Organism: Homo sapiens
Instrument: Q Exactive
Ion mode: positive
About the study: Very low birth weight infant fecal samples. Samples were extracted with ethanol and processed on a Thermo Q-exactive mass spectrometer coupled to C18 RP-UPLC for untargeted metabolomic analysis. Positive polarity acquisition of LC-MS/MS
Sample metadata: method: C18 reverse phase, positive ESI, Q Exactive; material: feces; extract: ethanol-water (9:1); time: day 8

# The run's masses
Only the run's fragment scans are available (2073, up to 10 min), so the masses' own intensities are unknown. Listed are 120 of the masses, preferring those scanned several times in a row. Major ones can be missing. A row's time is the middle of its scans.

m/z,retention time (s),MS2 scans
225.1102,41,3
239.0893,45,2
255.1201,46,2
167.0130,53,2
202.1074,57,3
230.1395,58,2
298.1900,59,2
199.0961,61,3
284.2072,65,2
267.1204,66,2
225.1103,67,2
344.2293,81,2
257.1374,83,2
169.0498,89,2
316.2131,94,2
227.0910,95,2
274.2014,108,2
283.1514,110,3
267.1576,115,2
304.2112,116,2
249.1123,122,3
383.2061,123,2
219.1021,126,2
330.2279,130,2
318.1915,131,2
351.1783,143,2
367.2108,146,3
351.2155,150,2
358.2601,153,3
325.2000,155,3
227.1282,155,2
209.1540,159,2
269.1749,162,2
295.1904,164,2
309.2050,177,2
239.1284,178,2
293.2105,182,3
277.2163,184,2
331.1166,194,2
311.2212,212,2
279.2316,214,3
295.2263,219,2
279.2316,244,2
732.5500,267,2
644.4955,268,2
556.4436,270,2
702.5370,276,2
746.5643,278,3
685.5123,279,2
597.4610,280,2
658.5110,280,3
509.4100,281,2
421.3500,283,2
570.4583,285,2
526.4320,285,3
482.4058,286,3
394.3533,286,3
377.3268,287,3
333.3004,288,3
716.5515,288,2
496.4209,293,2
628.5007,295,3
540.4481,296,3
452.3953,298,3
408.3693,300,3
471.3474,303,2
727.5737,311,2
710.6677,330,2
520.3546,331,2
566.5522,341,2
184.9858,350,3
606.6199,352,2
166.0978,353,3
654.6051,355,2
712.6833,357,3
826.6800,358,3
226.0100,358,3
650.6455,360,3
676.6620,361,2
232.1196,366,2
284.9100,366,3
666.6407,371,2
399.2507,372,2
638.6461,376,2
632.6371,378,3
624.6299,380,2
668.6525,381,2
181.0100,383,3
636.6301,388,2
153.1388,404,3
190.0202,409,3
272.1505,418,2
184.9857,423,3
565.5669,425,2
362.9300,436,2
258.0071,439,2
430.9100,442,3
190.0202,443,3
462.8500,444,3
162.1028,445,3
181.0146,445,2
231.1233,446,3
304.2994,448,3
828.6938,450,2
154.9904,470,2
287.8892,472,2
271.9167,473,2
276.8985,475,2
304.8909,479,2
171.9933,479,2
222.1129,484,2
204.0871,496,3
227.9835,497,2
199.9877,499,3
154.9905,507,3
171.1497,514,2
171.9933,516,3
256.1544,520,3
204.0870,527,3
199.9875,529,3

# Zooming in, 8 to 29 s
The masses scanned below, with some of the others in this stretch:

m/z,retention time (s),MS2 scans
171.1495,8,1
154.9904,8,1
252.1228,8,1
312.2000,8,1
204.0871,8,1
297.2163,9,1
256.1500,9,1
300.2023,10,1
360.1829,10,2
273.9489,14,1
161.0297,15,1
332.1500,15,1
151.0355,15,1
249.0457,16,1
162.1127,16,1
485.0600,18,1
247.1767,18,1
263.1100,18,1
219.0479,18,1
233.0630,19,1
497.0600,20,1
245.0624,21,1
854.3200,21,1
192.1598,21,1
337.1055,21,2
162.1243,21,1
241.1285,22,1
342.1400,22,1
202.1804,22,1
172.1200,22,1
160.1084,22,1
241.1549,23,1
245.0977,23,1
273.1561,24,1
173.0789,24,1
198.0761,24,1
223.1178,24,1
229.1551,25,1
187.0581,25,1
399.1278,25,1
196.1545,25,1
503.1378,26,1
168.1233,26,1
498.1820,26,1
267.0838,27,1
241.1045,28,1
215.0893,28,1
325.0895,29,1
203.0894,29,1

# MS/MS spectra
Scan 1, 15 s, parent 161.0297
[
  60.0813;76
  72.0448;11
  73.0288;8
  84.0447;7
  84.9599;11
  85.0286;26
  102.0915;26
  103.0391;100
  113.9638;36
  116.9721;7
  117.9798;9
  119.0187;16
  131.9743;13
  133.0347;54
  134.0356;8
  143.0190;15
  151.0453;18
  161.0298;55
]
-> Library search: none. Formula: undetermined. Losses from the precursor: H2O to 143.0190, CO to 133.0347, C2H2O to 119.0187.

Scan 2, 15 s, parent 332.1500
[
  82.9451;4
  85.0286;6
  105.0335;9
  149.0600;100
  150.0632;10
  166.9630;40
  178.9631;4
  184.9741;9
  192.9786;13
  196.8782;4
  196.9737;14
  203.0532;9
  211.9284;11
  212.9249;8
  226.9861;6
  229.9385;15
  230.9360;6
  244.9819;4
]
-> Likely Diethylene glycol dibenzoate, O=C(OCCOCCOC(=O)c1ccccc1)c1ccccc1 (C18H18O5, [M+NH4]+). Likely class: Benzene and substituted derivatives.
Peaks: 149.0600: C9H9O2+ (*CCOC(=O)c1ccccc1); 105.0335: C7H5O+ benzoyl; 85.0286: C4H5O2+
Candidates for C18H18O5 [M+NH4]+, with the chance of each: Diethylene glycol dibenzoate, O=C(OCCOCCOC(=O)c1ccccc1)c1ccccc1: 78%; none of these: 22%

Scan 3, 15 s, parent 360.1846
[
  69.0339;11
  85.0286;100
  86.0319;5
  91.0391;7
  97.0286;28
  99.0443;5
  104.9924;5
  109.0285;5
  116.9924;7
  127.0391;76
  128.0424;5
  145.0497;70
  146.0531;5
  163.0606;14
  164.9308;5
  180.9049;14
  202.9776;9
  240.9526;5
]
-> Ion formula probably C13H30NO10+. This scan alone may not settle the call.
Peaks: 163.0606: C6H11O5+; 145.0497: C6H9O4+; 127.0391: C6H7O3+; 109.0285: C6H5O2+; 99.0443: C5H7O2+; 97.0286: C5H5O2+; 91.0391: C3H7O3+; 85.0286: C4H5O2+; 69.0339: C4H5O+

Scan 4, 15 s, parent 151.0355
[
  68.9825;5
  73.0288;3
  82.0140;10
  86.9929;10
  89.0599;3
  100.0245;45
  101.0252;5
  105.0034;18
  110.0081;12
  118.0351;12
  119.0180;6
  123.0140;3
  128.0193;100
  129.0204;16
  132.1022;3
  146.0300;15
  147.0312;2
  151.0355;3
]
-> Probably not a sample metabolite as such: magnesium adduct ion, MgC5H7N2O2+.

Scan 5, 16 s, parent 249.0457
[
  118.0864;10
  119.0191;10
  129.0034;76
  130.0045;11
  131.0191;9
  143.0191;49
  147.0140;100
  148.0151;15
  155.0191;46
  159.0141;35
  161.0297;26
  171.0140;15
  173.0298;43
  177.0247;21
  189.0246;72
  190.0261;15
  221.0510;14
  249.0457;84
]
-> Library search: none. Formula: undetermined. Losses from the precursor: CO to 221.0510, C2H4O2 to 189.0246.

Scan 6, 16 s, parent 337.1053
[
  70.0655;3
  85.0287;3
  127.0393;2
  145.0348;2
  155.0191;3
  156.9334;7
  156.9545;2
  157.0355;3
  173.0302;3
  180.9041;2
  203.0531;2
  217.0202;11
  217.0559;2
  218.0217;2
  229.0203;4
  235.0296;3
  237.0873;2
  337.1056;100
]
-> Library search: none. Formula: undetermined. By mass alone: 85.0287 C4H5O2+, 70.0655 C4H8N+. Possible markers: 70.0655 (proline immonium).

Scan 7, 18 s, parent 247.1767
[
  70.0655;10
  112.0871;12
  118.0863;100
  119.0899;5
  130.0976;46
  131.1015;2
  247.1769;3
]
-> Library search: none. Tentative formulas, best first: C10H23N4O3+, score 0.45. By mass alone: 118.0863 C5H12NO2+, 70.0655 C4H8N+.

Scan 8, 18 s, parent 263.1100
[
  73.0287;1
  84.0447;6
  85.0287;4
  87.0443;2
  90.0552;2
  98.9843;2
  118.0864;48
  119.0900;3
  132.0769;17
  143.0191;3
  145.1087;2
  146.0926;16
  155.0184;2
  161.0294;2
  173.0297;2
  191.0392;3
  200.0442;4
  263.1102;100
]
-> The ion is C9H20NaO7+. Another ion of the same compound would help confirm this.

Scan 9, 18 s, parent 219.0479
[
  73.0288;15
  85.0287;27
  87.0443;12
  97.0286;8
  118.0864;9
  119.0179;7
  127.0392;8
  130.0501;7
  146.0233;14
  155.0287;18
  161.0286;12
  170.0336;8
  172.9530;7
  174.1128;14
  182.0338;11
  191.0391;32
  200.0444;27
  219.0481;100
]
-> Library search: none. Formula: undetermined. By mass alone: 87.0443 C4H7O2+, 73.0288 C3H5O2+.

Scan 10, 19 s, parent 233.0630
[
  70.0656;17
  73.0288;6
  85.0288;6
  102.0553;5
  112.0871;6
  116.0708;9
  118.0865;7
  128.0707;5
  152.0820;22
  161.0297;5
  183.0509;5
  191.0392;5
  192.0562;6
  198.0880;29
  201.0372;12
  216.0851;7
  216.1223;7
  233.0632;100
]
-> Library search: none. Formula: undetermined. Losses from the precursor: CH4O to 201.0372. By mass alone: 102.0553 C4H8NO2+, 73.0288 C3H5O2+, 70.0656 C4H8N+. Possible markers: 70.0656 (proline immonium).

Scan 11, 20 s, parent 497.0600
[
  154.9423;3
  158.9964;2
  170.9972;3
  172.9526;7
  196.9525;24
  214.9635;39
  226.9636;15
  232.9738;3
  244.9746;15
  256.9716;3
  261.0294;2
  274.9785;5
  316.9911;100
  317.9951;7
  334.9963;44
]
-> Reads as inorganic or metal-containing ion.

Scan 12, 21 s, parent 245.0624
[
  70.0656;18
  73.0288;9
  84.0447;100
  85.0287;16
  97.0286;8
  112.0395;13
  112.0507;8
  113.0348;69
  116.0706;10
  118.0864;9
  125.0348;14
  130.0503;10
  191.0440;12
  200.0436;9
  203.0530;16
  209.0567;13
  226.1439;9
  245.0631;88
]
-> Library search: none. Formula: undetermined. Losses from the precursor: C2H2O to 203.0530. By mass alone: 85.0287 C4H5O2+, 73.0288 C3H5O2+.

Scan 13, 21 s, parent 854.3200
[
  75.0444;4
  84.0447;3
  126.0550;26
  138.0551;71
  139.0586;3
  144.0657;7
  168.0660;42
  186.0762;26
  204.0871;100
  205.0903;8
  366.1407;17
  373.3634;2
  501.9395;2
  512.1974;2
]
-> C32H56NO25+; most likely C32H55NO25 as [M+H]+. No structure assigned. Likely class: Organooxygen compounds.
Peaks: 366.1407: C14H24NO10+; 204.0871: C8H14NO5+; 186.0762: C8H12NO4+; 168.0660: C8H10NO3+; 144.0657: C6H10NO3+; 138.0551: C7H8NO2+; 126.0550: C6H8NO2+; 75.0444: C3H7O2+
Candidates for C32H55NO25 [M+H]+, with the chance of each: CC(=O)NC1C(OC2C(O)C(CO)OC(OC3C(CO)OC(O)C(O)C3O)C2O)OC(CO)C(OC2OC(C)C(O)C(O)C2O)C1OC1OC(CO)C(O)C(O)C1O: 5%; Glycan LNFP III, CC(=O)NC1C(OC2C(O)C(CO)OC(OC3C(CO)OC(O)C(O)C3O)C2O)OC(CO)C(OC2OC(CO)C(O)C(O)C2O)C1OC1OC(C)C(O)C(O)C1O: 5%; CC(=O)NC1C(OC2C(CO)OC(OC3C(CO)OC(O)C(O)C3O)C(O)C2O)OC(CO)C(OC2OC(CO)C(O)C(O)C2O)C1OC1OC(C)C(O)C(O)C1O: 4%; Lacto-N-fucopentaose-2, CC(=O)NC1C(OC2C(O)C(CO)OC(OC(C(O)CO)C(O)C(O)C=O)C2O)OC(CO)C(OC2OC(C)C(O)C(O)C2O)C1OC1OC(CO)C(O)C(O)C1O: 4%; none of these: 82%

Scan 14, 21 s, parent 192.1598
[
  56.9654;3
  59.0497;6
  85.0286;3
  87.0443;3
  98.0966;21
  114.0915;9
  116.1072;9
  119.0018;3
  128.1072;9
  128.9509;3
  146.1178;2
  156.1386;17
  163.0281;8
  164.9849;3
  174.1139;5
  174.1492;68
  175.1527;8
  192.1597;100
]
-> C9H21NO3, [M+H]+: Triisopropanolamine or an isomer (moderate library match). CC(O)CN(CC(C)O)CC(C)O.
Peaks: 192.1597: C9H22NO3+ precursor; 174.1492: C9H20NO2+; 156.1386: C9H18NO+; 116.1072: C6H14NO+; 114.0915: C6H12NO+; 98.0966: C6H12N+; 59.0497: C3H7O+

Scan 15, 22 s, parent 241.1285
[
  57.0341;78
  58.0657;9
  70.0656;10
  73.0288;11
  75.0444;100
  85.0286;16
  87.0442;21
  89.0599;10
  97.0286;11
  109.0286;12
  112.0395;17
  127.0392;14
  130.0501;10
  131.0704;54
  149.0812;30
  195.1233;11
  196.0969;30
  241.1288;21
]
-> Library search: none. Tentative formulas, best first: C10H17N4O3+, score 0.16. Losses from the precursor: CH2O2 to 195.1233. By mass alone: 130.0501 C5H8NO3+, 112.0395 C5H6NO2+, 89.0599 C4H9O2+, 75.0444 C3H7O2+, 70.0656 C4H8N+, 58.0657 C3H8N+.

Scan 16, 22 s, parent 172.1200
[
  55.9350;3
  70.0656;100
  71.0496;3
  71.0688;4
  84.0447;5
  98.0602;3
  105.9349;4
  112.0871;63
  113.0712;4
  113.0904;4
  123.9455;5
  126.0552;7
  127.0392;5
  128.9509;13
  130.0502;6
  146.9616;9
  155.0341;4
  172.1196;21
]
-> C6H14N5O+; most likely C6H13N5O as [M+H]+. No structure assigned.
Peaks: 172.1196: C6H14N5O+ precursor; 113.0712: C5H9N2O+; 112.0871: C5H10N3+; 84.0447: C4H6NO+; 70.0656: C4H8N+

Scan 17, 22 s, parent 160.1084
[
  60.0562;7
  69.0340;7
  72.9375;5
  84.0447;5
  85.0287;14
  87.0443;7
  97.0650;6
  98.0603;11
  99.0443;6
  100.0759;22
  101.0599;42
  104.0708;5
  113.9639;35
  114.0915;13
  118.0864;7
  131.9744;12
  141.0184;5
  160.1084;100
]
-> C6H14N3O2+; most likely C6H13N3O2 as [M+H]+. No structure assigned. This scan alone may not settle the call.
Peaks: 160.1084: C6H14N3O2+ precursor; 118.0864: C5H12NO2+; 104.0708: C4H10NO2+; 101.0599: C5H9O2+; 100.0759: C5H10NO+; 99.0443: C5H7O2+; 98.0603: C5H8NO+; 87.0443: C4H7O2+; 85.0287: C4H5O2+; 84.0447: C4H6NO+; 69.0340: C4H5O+
Candidates for C6H13N3O2 [M+H]+, with the chance of each: ethyl 2-[carbamimidoyl(methyl)amino]acetate, CCOC(=O)CN(C)C(=N)N: 34%; none of these: 66%

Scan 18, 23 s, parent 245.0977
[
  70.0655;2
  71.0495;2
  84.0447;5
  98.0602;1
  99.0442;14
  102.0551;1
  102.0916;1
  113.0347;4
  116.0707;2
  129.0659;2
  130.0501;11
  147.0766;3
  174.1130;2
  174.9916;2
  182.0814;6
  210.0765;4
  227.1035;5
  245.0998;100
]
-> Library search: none. Formula: undetermined. By mass alone: 71.0495 C4H7O+, 70.0655 C4H8N+. Possible markers: 70.0655 (proline immonium).

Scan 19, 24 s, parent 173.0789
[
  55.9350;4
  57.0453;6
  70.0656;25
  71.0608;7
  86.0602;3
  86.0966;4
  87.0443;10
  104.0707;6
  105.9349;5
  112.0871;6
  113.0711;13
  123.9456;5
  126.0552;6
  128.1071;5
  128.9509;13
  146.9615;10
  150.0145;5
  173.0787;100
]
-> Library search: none. Formula: undetermined. By mass alone: 113.0711 C5H9N2O+, 104.0707 C4H10NO2+, 71.0608 C3H7N2+, 70.0656 C4H8N+, 57.0453 C2H5N2+. Possible markers: 70.0656 (proline immonium).

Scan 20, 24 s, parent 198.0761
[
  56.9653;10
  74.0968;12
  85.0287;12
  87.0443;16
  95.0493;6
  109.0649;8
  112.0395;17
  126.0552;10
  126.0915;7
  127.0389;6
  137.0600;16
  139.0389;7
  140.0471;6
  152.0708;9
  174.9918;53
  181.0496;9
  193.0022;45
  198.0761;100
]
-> Probably not a sample metabolite as such: calcium adduct ion, CaC3H16N3O4+.

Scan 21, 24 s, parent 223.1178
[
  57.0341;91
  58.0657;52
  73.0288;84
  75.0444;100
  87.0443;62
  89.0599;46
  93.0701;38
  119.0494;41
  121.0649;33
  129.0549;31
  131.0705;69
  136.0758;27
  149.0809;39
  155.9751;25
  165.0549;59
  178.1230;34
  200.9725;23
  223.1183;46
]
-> C9H19O6+; most likely C9H18O6 as [M+H]+. No structure assigned.
Peaks: 223.1183: C9H19O6+ precursor; 149.0809: C6H13O4+; 131.0705: C6H11O3+; 129.0549: C6H9O3+; 121.0649: C8H9O+; 119.0494: C8H7O+; 93.0701: C7H9+; 89.0599: C4H9O2+; 87.0443: C4H7O2+; 75.0444: C3H7O2+; 73.0288: C3H5O2+; 57.0341: C3H5O+

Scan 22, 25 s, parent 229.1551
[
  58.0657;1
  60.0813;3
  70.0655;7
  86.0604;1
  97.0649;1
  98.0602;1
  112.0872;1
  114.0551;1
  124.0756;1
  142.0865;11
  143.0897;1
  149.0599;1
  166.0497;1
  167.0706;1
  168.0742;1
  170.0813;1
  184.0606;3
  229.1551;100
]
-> Likely Tmap, CC(C(=O)N1CCCC1C(=O)[O-])[N+](C)(C)C (C11H21N2O3, [M]+).
Peaks: 229.1551: C11H21N2O3+ precursor; 170.0813: C8H12NO3+; 142.0865: C7H12NO2+; 124.0756: C7H10NO+; 114.0551: C5H8NO2+; 98.0602: C5H8NO+; 97.0649: C6H9O+; 86.0604: C4H8NO+; 70.0655: C4H8N+ pyrrolinium (proline/pyrrolidine immonium); 60.0813: C3H10N+ protonated trimethylamine; 58.0657: C3H8N+
Candidates for C11H20N2O3 [M]+, with the chance of each: Tmap, CC(C(=O)N1CCCC1C(=O)[O-])[N+](C)(C)C: 76%; none of these: 24%

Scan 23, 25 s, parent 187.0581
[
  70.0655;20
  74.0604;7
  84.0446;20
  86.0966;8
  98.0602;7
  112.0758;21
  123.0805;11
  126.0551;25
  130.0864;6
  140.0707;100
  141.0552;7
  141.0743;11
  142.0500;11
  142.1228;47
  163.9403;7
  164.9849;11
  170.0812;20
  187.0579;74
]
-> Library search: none. Formula: undetermined. By mass alone: 142.0500 C6H8NO3+, 84.0446 C4H6NO+. Possible markers: 84.0446 (glutamate or glutamine fragment).

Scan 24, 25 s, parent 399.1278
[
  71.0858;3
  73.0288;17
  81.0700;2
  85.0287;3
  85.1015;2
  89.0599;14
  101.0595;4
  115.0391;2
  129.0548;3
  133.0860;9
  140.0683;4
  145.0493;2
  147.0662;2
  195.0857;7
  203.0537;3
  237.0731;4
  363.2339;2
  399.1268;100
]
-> Ion formula probably C16H24NaO10+.
Peaks: 399.1268: C16H24NaO10+ precursor; 237.0731: C10H14NaO5+; 203.0537: C6H12NaO6+; 195.0857: C7H15O6+; 147.0662: C6H11O4+; 145.0493: C6H9O4+; 133.0860: C6H13O3+; 129.0548: C6H9O3+; 115.0391: C5H7O3+; 101.0595: C5H9O2+; 89.0599: C4H9O2+; 85.1015: C6H13+; 85.0287: C4H5O2+; 81.0700: C6H9+; 73.0288: C3H5O2+; 71.0858: C5H11+

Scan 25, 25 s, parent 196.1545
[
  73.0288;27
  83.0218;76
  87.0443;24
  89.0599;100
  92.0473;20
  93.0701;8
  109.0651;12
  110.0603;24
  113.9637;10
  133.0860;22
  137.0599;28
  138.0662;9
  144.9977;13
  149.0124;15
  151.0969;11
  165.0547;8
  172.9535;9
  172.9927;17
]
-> [M+NH4]+ of C8H18O4; a weak lead is 2-[2-(2-Ethoxyethoxy)ethoxy]ethanol, CCOCCOCCOCCO or something close to it. This scan alone may not settle the call.
Peaks: 151.0969: C6H15O4+; 133.0860: C6H13O3+; 93.0701: C7H9+; 89.0599: C4H9O2+; 87.0443: C4H7O2+; 73.0288: C3H5O2+
Candidates for C8H18O4 [M+NH4]+, with the chance of each: 2-[2-(2-Ethoxyethoxy)ethoxy]ethanol, CCOCCOCCOCCO: 42%; none of these: 58%

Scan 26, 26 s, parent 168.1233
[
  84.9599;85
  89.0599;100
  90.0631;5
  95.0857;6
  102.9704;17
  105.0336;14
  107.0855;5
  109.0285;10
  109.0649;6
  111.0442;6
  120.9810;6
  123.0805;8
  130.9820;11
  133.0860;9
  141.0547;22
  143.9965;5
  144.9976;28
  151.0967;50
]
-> [M+NH4]+ of C6H14O4; best candidate, uncertain: Triethylene glycol, OCCOCCOCCO. Some main peaks are unassigned, so the spectrum may be mixed.

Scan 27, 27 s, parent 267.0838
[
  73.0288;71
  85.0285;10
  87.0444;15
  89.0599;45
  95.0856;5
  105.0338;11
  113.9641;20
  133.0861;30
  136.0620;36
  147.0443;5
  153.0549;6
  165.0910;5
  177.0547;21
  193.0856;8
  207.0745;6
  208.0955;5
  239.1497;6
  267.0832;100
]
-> Elutes with scan 21, and together they fit one molecule, C9H18O6, as [M+H]+ there and [M+2Na-H]+ here. From this scan alone: Ion formula probably C11H16NaO6+. This scan alone may not settle the call.
Peaks: 267.0832: C11H16NaO6+ precursor; 193.0856: C11H13O3+; 177.0547: C10H9O3+; 165.0910: C10H13O2+; 153.0549: C8H9O3+; 147.0443: C9H7O2+; 133.0861: C6H13O3+; 105.0338: C7H5O+; 95.0856: C7H11+; 89.0599: C4H9O2+; 87.0444: C4H7O2+; 85.0285: C4H5O2+; 73.0288: C3H5O2+

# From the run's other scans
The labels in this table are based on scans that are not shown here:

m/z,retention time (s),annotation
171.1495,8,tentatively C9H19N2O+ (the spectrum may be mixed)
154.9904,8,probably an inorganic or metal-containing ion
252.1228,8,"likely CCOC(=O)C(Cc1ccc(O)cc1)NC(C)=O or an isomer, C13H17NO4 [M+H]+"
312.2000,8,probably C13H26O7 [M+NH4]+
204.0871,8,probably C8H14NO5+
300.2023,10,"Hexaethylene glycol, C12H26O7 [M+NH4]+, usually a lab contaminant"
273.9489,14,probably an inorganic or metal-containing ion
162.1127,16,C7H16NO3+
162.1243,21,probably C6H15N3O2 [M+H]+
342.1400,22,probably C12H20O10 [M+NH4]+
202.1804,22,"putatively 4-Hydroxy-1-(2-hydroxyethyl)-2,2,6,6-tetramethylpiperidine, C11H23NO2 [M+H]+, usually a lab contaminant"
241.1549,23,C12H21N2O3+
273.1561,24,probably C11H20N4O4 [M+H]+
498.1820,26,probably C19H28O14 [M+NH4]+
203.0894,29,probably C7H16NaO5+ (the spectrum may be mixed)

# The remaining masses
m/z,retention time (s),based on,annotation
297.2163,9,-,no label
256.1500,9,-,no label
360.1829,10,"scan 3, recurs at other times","tentatively C13H30NO10+ (perhaps background, or a peak's tail)"
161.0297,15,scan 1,no label
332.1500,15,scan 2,"likely Diethylene glycol dibenzoate, C18H18O5 [M+NH4]+, usually a lab contaminant"
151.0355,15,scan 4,probably a magnesium adduct ion
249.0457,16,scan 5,no label
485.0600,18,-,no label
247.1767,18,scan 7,no label
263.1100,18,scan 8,probably C9H20NaO7+
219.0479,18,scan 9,no label
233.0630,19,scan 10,no label
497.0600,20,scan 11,probably an inorganic or metal-containing ion
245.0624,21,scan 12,no label
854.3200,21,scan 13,probably C32H55NO25 [M+H]+
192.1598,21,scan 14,"tentatively Triisopropanolamine or an isomer, C9H21NO3 [M+H]+, usually a lab contaminant"
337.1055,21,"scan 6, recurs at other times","no label (perhaps background, or a peak's tail)"
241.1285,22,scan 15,no label
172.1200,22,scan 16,probably C6H13N5O [M+H]+
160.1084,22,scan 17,probably C6H13N3O2 [M+H]+
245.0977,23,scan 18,no label
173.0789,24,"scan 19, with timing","probably [M+Na]+ of the molecule that gives 168.1233 (tentatively Triethylene glycol), usually a lab contaminant"
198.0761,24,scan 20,probably a calcium adduct ion
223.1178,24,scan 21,probably C9H18O6 [M+H]+
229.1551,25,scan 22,"likely Tmap, C11H21N2O3 [M]+"
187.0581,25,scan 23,no label
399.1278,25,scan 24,tentatively C16H24NaO10+
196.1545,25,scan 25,"tentatively 2-[2-(2-Ethoxyethoxy)ethoxy]ethanol or an isomer, C8H18O4 [M+NH4]+, usually a lab contaminant"
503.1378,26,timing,probably [M+Na]+ of the molecule that gives 498.1820 (C19H28O14)
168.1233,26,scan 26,"tentatively Triethylene glycol, C6H14O4 [M+NH4]+ (the spectrum may be mixed), usually a lab contaminant"
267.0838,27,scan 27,tentatively C11H16NaO6+
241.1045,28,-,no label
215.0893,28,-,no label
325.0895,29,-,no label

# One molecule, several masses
- At 26 s, 2 masses probably come from one molecule, tentatively Triethylene glycol (C6H14O4), usually a lab contaminant: 168.1233 [M+NH4]+ and 173.0789 [M+Na]+.
- At 26 s, 2 masses probably come from one molecule, C19H28O14: 498.1820 [M+NH4]+ and 503.1378 [M+Na]+.